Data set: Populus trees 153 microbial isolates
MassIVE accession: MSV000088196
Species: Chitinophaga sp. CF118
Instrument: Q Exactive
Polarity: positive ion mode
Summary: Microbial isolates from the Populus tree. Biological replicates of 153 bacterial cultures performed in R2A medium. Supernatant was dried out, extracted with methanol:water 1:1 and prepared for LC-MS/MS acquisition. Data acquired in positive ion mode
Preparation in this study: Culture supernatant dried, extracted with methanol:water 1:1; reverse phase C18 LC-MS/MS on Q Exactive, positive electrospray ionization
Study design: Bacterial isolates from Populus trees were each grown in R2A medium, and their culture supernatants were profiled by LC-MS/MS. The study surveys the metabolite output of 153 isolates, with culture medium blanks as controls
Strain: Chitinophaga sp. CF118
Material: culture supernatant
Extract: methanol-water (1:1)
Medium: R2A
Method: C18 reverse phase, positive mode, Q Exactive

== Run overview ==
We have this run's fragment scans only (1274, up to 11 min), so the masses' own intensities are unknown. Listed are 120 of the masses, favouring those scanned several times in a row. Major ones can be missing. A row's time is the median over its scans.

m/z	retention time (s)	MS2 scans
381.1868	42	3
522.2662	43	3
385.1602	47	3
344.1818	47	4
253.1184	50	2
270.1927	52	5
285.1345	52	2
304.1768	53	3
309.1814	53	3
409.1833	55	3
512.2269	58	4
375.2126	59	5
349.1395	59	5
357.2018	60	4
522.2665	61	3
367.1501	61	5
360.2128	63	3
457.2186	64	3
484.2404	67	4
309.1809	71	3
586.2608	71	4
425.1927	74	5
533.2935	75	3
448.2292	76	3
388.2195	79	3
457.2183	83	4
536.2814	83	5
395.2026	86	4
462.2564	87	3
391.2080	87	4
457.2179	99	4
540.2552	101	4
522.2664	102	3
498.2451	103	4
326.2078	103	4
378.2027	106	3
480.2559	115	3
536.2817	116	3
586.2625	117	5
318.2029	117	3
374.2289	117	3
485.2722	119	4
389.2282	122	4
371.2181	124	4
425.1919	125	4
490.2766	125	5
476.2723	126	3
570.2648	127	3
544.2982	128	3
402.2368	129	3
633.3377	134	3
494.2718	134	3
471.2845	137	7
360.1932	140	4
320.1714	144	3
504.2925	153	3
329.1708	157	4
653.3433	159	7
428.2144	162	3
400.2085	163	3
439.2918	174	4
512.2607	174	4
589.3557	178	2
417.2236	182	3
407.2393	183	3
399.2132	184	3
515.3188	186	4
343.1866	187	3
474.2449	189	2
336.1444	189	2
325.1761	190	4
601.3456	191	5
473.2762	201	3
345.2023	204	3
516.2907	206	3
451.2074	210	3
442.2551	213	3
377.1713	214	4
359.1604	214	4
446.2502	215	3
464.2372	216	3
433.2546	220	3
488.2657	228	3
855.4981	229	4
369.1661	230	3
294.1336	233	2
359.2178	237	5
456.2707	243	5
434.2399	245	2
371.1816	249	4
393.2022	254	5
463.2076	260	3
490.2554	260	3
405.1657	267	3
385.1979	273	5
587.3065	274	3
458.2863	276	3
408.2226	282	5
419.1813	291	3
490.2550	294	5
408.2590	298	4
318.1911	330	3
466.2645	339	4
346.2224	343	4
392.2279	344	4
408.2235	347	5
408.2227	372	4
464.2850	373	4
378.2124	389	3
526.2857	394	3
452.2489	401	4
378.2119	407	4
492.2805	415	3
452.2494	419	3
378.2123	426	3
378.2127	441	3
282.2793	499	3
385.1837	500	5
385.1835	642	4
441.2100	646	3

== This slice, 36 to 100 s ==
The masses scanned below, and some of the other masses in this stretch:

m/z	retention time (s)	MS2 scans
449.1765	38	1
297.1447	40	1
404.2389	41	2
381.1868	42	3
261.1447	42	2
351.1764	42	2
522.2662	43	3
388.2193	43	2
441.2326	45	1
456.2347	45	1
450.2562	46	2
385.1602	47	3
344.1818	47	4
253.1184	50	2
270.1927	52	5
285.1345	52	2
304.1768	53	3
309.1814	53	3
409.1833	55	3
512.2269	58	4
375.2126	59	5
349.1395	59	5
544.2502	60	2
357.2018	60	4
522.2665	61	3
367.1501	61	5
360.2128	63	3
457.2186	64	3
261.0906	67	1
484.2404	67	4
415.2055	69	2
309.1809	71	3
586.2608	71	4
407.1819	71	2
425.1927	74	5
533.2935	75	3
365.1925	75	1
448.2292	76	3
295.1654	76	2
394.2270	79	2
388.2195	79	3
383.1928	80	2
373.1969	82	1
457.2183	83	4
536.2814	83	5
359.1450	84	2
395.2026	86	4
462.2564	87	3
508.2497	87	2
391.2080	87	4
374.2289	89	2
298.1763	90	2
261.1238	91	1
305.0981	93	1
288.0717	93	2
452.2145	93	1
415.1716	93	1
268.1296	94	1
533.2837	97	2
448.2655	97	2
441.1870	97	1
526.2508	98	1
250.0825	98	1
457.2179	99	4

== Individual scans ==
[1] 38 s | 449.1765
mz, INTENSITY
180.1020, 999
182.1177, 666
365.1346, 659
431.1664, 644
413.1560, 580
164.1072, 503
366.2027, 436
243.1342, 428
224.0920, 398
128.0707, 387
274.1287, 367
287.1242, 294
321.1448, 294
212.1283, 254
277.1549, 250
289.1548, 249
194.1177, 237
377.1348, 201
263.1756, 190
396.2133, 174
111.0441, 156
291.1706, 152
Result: C18H29N2O11+; most likely C18H28N2O11 as [M+H]+. No structure assigned. Confidence 0.90.

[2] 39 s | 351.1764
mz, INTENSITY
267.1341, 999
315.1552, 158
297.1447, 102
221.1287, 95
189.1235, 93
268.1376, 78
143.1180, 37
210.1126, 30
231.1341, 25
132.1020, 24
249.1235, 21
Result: C14H27N2O8+; most likely C14H26N2O8 as [M+H]+. No structure assigned. Confidence 0.96. Likely class: Carboxylic acids and derivatives.

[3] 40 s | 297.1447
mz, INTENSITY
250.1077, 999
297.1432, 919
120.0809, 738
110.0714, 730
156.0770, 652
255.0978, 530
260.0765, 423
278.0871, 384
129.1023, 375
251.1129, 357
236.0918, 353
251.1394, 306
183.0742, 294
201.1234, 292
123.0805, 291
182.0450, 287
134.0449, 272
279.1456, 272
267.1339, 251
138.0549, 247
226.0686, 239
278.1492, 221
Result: Composition C14H21N2O5+; not identified further. This ion alone may not settle the call. Confidence 0.92.

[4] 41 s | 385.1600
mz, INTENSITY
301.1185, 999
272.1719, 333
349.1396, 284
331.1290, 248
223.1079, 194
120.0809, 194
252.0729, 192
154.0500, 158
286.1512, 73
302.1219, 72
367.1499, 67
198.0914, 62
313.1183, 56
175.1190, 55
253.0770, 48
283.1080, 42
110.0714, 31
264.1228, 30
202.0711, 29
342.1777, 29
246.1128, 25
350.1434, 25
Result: C17H25N2O8+; most likely C17H24N2O8 as [M+H]+. No structure assigned. Confidence 0.91.
Structure candidates for C17H24N2O8 [M+H]+, most likely first:
- O=C(CNCC(=O)C(O)C(O)C(O)CO)NC(Cc1ccccc1)C(=O)O (in silico) (11%)
- not listed (89%)

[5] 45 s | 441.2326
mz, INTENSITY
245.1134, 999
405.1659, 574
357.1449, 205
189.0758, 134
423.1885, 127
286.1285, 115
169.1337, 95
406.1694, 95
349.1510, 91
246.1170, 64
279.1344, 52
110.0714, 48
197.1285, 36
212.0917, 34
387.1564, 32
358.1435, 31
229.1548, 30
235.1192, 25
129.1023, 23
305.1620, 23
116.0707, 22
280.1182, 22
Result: C20H33N4O7+; most likely C20H32N4O7 as [M+H]+. No structure assigned. Confidence 0.96. Likely class: Polypeptides.
Structure candidates for C20H32N4O7 [M+H]+, most likely first:
- CC(C)C(NC(=O)C1CCCN1)C(=O)N1CCCC1C(=O)NC(CCC(=O)O)C(=O)O (in silico) (14%)
- not listed (86%)

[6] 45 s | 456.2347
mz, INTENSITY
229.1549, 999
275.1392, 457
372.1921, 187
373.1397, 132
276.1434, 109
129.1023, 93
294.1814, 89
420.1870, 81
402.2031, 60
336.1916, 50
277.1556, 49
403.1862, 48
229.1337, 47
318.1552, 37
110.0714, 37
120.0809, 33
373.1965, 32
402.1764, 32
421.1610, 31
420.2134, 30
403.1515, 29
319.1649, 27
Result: C21H34N3O8+; most likely C21H33N3O8 as [M+H]+. No structure assigned. Confidence 0.95. Likely class: Carboxylic acids and derivatives.

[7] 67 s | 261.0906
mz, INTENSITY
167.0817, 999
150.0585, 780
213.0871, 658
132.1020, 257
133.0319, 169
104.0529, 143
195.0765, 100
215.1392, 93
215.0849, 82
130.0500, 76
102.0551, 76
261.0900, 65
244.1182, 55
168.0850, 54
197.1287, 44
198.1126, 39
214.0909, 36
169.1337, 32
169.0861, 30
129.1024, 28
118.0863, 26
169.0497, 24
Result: C10H17N2O4S+; most likely C10H16N2O4S as [M+H]+. No structure assigned. Confidence 0.98.

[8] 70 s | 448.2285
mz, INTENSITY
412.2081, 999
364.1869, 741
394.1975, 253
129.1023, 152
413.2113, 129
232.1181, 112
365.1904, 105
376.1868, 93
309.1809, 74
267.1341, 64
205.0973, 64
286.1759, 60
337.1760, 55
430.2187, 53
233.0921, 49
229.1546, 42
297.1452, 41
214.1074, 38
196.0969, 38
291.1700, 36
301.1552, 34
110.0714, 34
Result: C19H34N3O9+; most likely C19H33N3O9 as [M+H]+. No structure assigned. Confidence 0.96.

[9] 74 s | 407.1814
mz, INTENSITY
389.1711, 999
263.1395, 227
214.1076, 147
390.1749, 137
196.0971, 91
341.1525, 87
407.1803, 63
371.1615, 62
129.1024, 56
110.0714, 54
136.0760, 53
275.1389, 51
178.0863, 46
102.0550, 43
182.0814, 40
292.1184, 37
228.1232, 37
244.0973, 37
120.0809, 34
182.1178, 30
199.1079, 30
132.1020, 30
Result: C20H27N2O7+; most likely C20H26N2O7 as [M+H]+. No structure assigned. Confidence 0.72.

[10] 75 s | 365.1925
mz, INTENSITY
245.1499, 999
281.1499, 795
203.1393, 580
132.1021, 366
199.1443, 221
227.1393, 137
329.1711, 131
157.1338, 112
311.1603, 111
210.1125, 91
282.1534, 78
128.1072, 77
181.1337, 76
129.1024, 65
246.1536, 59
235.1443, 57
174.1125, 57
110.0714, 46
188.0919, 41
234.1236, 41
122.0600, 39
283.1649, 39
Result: C15H29N2O8+; most likely C15H28N2O8 as [M+H]+. No structure assigned. Confidence 0.90.

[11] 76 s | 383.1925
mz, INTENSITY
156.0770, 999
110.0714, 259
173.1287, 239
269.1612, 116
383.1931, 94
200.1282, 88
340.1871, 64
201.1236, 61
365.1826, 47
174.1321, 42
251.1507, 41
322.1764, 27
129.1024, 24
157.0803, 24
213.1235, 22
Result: C17H27N4O6+; most likely C17H26N4O6 as [M+H]+. No structure assigned. Confidence 0.98.
Structure candidates for C17H26N4O6 [M+H]+, most likely first:
- CC(C)CC(NC(=O)CCCC(=O)O)C(=O)NC(Cc1cnc[nH]1)C(=O)O (in silico) (14%)
- not listed (86%)

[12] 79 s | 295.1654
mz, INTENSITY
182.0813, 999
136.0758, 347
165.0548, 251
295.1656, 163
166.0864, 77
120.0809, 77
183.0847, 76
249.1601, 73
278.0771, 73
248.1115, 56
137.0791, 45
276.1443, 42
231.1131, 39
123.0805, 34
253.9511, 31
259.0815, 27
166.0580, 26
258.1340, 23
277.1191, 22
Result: C15H23N2O4+; most likely C15H22N2O4 as [M+H]+. No structure assigned. Confidence 0.97.
Structure candidates for C15H22N2O4 [M+H]+, most likely first:
- H-Leu-Tyr-OH, CC(C)CC(N)C(=O)NC(Cc1ccc(O)cc1)C(=O)O (8%)
- Ile-Tyr, CCC(C)C(N)C(=O)NC(Cc1ccc(O)cc1)C(=O)O (7%)
- 2-(6-aminohexanoylamino)-3-(4-hydroxyphenyl)propanoic acid, NCCCCCC(=O)NC(Cc1ccc(O)cc1)C(=O)O (5%)
- not listed (80%)

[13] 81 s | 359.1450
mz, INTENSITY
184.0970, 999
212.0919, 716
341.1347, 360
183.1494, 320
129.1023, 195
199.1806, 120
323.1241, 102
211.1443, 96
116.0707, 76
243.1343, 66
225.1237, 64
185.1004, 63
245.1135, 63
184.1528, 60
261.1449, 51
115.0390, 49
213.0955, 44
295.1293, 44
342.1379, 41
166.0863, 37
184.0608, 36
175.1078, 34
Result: C15H23N2O8+; most likely C15H22N2O8 as [M+H]+. No structure assigned. Confidence 0.99.

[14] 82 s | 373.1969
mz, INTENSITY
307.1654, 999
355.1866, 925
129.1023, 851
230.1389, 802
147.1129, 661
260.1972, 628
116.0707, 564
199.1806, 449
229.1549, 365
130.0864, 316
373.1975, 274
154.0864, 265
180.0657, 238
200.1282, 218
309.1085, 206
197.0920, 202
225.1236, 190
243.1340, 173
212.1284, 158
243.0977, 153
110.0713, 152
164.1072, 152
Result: Composition C17H29N2O7+; not identified further. Confidence 0.97.

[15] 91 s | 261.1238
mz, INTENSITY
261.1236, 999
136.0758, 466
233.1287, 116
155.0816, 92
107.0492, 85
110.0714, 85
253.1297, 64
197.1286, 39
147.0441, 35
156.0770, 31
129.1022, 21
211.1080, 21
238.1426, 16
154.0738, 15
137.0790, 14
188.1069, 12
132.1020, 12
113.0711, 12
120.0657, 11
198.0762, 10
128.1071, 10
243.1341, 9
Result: Precursor loses CO to 233.1287. Likely cyclo(tyrosyl-prolyl), O=C1NC(Cc2ccc(O)cc2)C(=O)N2CCCC12 or a close isomer (C14H16N2O3, [M+H]+). Confidence 0.81.

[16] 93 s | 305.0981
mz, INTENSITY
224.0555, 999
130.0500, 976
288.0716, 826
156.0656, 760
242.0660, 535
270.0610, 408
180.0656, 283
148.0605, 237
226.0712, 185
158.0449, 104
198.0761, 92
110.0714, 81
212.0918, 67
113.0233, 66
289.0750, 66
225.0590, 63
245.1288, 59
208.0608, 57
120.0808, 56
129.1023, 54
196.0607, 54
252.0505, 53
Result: C11H17N2O8+; most likely C11H13NO8 as [M+NH4]+. No structure assigned. Confidence 0.94.

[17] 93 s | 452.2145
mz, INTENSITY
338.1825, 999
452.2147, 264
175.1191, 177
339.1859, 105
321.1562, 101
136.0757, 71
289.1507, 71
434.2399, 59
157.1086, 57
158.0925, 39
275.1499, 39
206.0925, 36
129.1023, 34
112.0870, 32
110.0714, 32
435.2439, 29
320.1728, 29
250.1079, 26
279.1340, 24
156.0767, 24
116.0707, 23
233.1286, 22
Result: Low-mass fragments fit 157.1086 C6H13N4O+, 136.0757 C8H10NO+. Candidate ion formulas, none certain: C20H30N5O7+, score 0.19. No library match.

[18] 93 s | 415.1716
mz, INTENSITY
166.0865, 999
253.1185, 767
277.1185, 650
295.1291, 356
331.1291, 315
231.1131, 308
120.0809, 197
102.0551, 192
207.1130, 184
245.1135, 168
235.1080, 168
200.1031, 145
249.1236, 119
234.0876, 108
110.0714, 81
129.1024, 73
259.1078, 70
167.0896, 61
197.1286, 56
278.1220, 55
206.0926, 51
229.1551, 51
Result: C18H27N2O9+; most likely C18H26N2O9 as [M+H]+. No structure assigned. Confidence 0.98.

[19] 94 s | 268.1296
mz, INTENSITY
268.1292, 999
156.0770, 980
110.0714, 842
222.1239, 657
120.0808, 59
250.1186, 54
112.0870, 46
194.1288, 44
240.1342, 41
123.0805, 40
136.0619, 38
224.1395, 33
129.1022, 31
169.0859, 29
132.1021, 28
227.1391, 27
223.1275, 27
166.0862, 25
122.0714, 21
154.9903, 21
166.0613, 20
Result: C12H18N3O4+; most likely C12H17N3O4 as [M+H]+. No structure assigned. Confidence 0.96.

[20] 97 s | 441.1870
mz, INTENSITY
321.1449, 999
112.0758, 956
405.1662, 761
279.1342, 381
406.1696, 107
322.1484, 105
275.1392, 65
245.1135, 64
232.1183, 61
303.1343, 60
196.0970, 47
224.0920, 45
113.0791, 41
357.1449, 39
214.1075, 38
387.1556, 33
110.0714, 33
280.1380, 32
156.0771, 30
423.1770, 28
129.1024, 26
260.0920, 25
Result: C20H29N2O9+; most likely C20H28N2O9 as [M+H]+. No structure assigned. Confidence 0.97. Likely class: Carboxylic acids and derivatives.

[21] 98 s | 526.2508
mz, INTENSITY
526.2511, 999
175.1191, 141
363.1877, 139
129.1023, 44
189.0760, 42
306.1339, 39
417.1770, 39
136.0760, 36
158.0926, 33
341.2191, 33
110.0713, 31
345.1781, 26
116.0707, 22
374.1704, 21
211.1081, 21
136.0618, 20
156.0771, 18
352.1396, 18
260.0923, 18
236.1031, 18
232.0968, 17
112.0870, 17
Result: Low-mass fragments fit 158.0926 C6H12N3O2+, 136.0760 C8H10NO+, 136.0618 C5H6N5+, 116.0707 C5H10NO2+, 110.0713 C5H8N3+. Commonly read as 136.0760 (tyrosine immonium), 110.0713 (histidine immonium), though other structures fit. Candidate ion formulas, none certain: C23H36N5O9+, score 0.43. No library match.

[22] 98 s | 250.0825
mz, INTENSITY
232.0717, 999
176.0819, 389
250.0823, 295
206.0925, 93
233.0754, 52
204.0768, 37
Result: C11H12N3O4+; most likely C11H11N3O4 as [M+H]+. No structure assigned. Confidence 0.95.

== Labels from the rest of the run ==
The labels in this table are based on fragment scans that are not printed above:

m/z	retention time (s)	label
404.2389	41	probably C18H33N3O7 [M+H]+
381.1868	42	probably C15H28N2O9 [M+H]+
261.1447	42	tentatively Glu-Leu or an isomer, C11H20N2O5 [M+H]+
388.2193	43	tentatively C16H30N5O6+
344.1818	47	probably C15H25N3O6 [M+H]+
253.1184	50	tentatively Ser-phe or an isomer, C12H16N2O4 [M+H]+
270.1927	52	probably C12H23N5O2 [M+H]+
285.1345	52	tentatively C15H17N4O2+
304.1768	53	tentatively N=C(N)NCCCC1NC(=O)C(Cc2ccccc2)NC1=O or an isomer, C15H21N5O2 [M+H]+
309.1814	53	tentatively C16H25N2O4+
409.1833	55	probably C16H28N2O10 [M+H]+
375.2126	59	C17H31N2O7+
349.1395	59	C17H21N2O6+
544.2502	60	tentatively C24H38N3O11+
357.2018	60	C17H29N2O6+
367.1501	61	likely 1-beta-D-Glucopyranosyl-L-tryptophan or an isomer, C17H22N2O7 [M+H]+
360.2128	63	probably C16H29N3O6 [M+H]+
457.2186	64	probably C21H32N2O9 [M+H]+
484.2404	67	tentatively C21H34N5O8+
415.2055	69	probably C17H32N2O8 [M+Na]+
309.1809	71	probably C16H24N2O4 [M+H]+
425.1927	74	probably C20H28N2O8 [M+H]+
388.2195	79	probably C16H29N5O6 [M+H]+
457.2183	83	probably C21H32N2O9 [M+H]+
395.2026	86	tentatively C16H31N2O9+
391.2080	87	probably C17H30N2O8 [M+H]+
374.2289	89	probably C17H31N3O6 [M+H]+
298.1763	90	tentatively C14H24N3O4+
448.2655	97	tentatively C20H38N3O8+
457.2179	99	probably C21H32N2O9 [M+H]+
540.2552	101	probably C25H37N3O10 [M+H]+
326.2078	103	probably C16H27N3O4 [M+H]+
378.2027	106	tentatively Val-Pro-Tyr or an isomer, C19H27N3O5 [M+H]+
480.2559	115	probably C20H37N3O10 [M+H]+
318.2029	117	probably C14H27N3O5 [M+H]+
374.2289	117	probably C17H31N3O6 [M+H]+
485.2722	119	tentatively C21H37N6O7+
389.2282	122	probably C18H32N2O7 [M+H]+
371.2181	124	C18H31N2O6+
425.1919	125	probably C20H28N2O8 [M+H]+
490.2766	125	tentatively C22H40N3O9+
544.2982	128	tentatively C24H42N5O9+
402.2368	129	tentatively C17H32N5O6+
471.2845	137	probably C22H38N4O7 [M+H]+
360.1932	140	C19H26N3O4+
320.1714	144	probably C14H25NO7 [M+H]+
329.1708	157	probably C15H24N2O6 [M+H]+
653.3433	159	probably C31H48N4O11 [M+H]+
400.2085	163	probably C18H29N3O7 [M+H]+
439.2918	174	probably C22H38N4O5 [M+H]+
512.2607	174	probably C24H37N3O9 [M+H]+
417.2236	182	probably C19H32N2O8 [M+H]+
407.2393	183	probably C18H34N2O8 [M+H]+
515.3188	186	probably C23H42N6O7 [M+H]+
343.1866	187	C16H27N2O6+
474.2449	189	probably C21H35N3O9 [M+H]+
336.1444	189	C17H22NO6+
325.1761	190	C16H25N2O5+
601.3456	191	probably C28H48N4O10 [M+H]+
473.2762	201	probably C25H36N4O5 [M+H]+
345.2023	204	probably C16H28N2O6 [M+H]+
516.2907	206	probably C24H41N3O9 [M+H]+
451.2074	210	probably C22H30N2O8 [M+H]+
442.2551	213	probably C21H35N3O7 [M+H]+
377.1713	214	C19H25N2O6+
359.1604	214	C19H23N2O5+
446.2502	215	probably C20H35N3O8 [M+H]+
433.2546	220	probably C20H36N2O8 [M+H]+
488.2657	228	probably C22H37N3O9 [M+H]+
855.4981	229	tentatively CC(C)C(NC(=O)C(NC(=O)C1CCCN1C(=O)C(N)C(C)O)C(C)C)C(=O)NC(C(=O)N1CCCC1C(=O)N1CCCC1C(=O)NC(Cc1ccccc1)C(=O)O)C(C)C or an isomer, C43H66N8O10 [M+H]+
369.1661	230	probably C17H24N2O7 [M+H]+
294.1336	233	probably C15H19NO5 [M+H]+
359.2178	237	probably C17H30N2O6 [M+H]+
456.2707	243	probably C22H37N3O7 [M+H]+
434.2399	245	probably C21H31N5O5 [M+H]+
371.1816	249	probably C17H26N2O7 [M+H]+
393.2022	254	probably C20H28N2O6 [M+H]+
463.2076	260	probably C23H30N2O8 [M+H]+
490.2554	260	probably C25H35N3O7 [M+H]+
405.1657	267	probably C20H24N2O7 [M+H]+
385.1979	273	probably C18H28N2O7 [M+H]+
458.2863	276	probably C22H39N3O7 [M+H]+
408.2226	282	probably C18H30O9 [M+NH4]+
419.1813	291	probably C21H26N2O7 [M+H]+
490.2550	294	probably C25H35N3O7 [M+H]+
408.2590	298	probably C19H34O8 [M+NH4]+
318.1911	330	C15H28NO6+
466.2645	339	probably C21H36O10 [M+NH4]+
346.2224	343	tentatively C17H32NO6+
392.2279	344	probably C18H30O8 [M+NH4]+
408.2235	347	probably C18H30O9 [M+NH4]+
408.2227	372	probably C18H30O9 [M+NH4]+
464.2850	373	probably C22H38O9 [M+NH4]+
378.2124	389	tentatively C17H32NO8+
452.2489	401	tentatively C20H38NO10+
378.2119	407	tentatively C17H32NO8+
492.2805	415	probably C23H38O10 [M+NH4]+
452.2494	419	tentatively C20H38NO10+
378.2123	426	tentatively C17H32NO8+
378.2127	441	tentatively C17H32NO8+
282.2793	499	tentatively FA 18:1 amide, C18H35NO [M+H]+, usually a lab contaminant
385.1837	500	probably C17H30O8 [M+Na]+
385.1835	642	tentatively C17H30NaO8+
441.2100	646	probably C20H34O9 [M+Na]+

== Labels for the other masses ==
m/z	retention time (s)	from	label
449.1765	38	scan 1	probably C18H28N2O11 [M+H]+
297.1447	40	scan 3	probably C14H21N2O5+
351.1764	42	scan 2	probably C14H26N2O8 [M+H]+
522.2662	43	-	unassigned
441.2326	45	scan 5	probably C20H32N4O7 [M+H]+
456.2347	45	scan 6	probably C21H33N3O8 [M+H]+
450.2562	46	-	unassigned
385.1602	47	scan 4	probably C17H24N2O8 [M+H]+
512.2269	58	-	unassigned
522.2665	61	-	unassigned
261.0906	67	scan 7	probably C10H16N2O4S [M+H]+
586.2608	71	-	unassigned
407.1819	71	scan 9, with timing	probably [M+H-H2O]+ of the molecule that gives 425.1927 (C20H28N2O8)
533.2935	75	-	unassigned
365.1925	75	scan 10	probably C15H28N2O8 [M+H]+
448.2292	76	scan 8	probably C19H33N3O9 [M+H]+
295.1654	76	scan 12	probably C15H22N2O4 [M+H]+
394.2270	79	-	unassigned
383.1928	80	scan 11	probably C17H26N4O6 [M+H]+
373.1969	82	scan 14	C17H29N2O7+
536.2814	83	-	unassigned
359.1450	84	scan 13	probably C15H22N2O8 [M+H]+
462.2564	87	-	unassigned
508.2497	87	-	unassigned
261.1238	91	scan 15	likely cyclo(tyrosyl-prolyl) or an isomer, C14H16N2O3 [M+H]+
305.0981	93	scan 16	probably C11H13NO8 [M+NH4]+
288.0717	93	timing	probably [M+H]+ of the molecule that gives 305.0981 (C11H13NO8)
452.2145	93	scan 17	unassigned
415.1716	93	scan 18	probably C18H26N2O9 [M+H]+
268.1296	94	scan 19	probably C12H17N3O4 [M+H]+
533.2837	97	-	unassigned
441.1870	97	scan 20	probably C20H28N2O9 [M+H]+
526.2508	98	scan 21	unassigned
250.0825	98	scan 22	probably C11H11N3O4 [M+H]+
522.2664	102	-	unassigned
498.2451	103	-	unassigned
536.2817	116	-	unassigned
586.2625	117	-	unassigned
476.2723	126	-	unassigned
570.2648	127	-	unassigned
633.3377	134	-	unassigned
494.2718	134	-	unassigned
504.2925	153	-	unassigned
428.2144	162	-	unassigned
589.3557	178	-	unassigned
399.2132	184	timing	probably [M+H-H2O]+ of the molecule that gives 417.2236 (C19H32N2O8)
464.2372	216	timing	probably [M+Na]+ of the molecule that gives 442.2551 (C21H35N3O7)
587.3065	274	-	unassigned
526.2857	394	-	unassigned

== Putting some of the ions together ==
- At 74 s, 2 masses probably come from one molecule, C20H28N2O8: 425.1927 [M+H]+ and 407.1819 [M+H-H2O]+.
- At 93 s, 2 masses probably come from one molecule, C11H13NO8: 305.0981 [M+NH4]+ and 288.0717 [M+H]+.
- At 182 s, 2 masses probably come from one molecule, C19H32N2O8: 417.2236 [M+H]+ and 399.2132 [M+H-H2O]+.
- At 213 s, 2 masses probably come from one molecule, C21H35N3O7: 442.2551 [M+H]+ and 464.2372 [M+Na]+.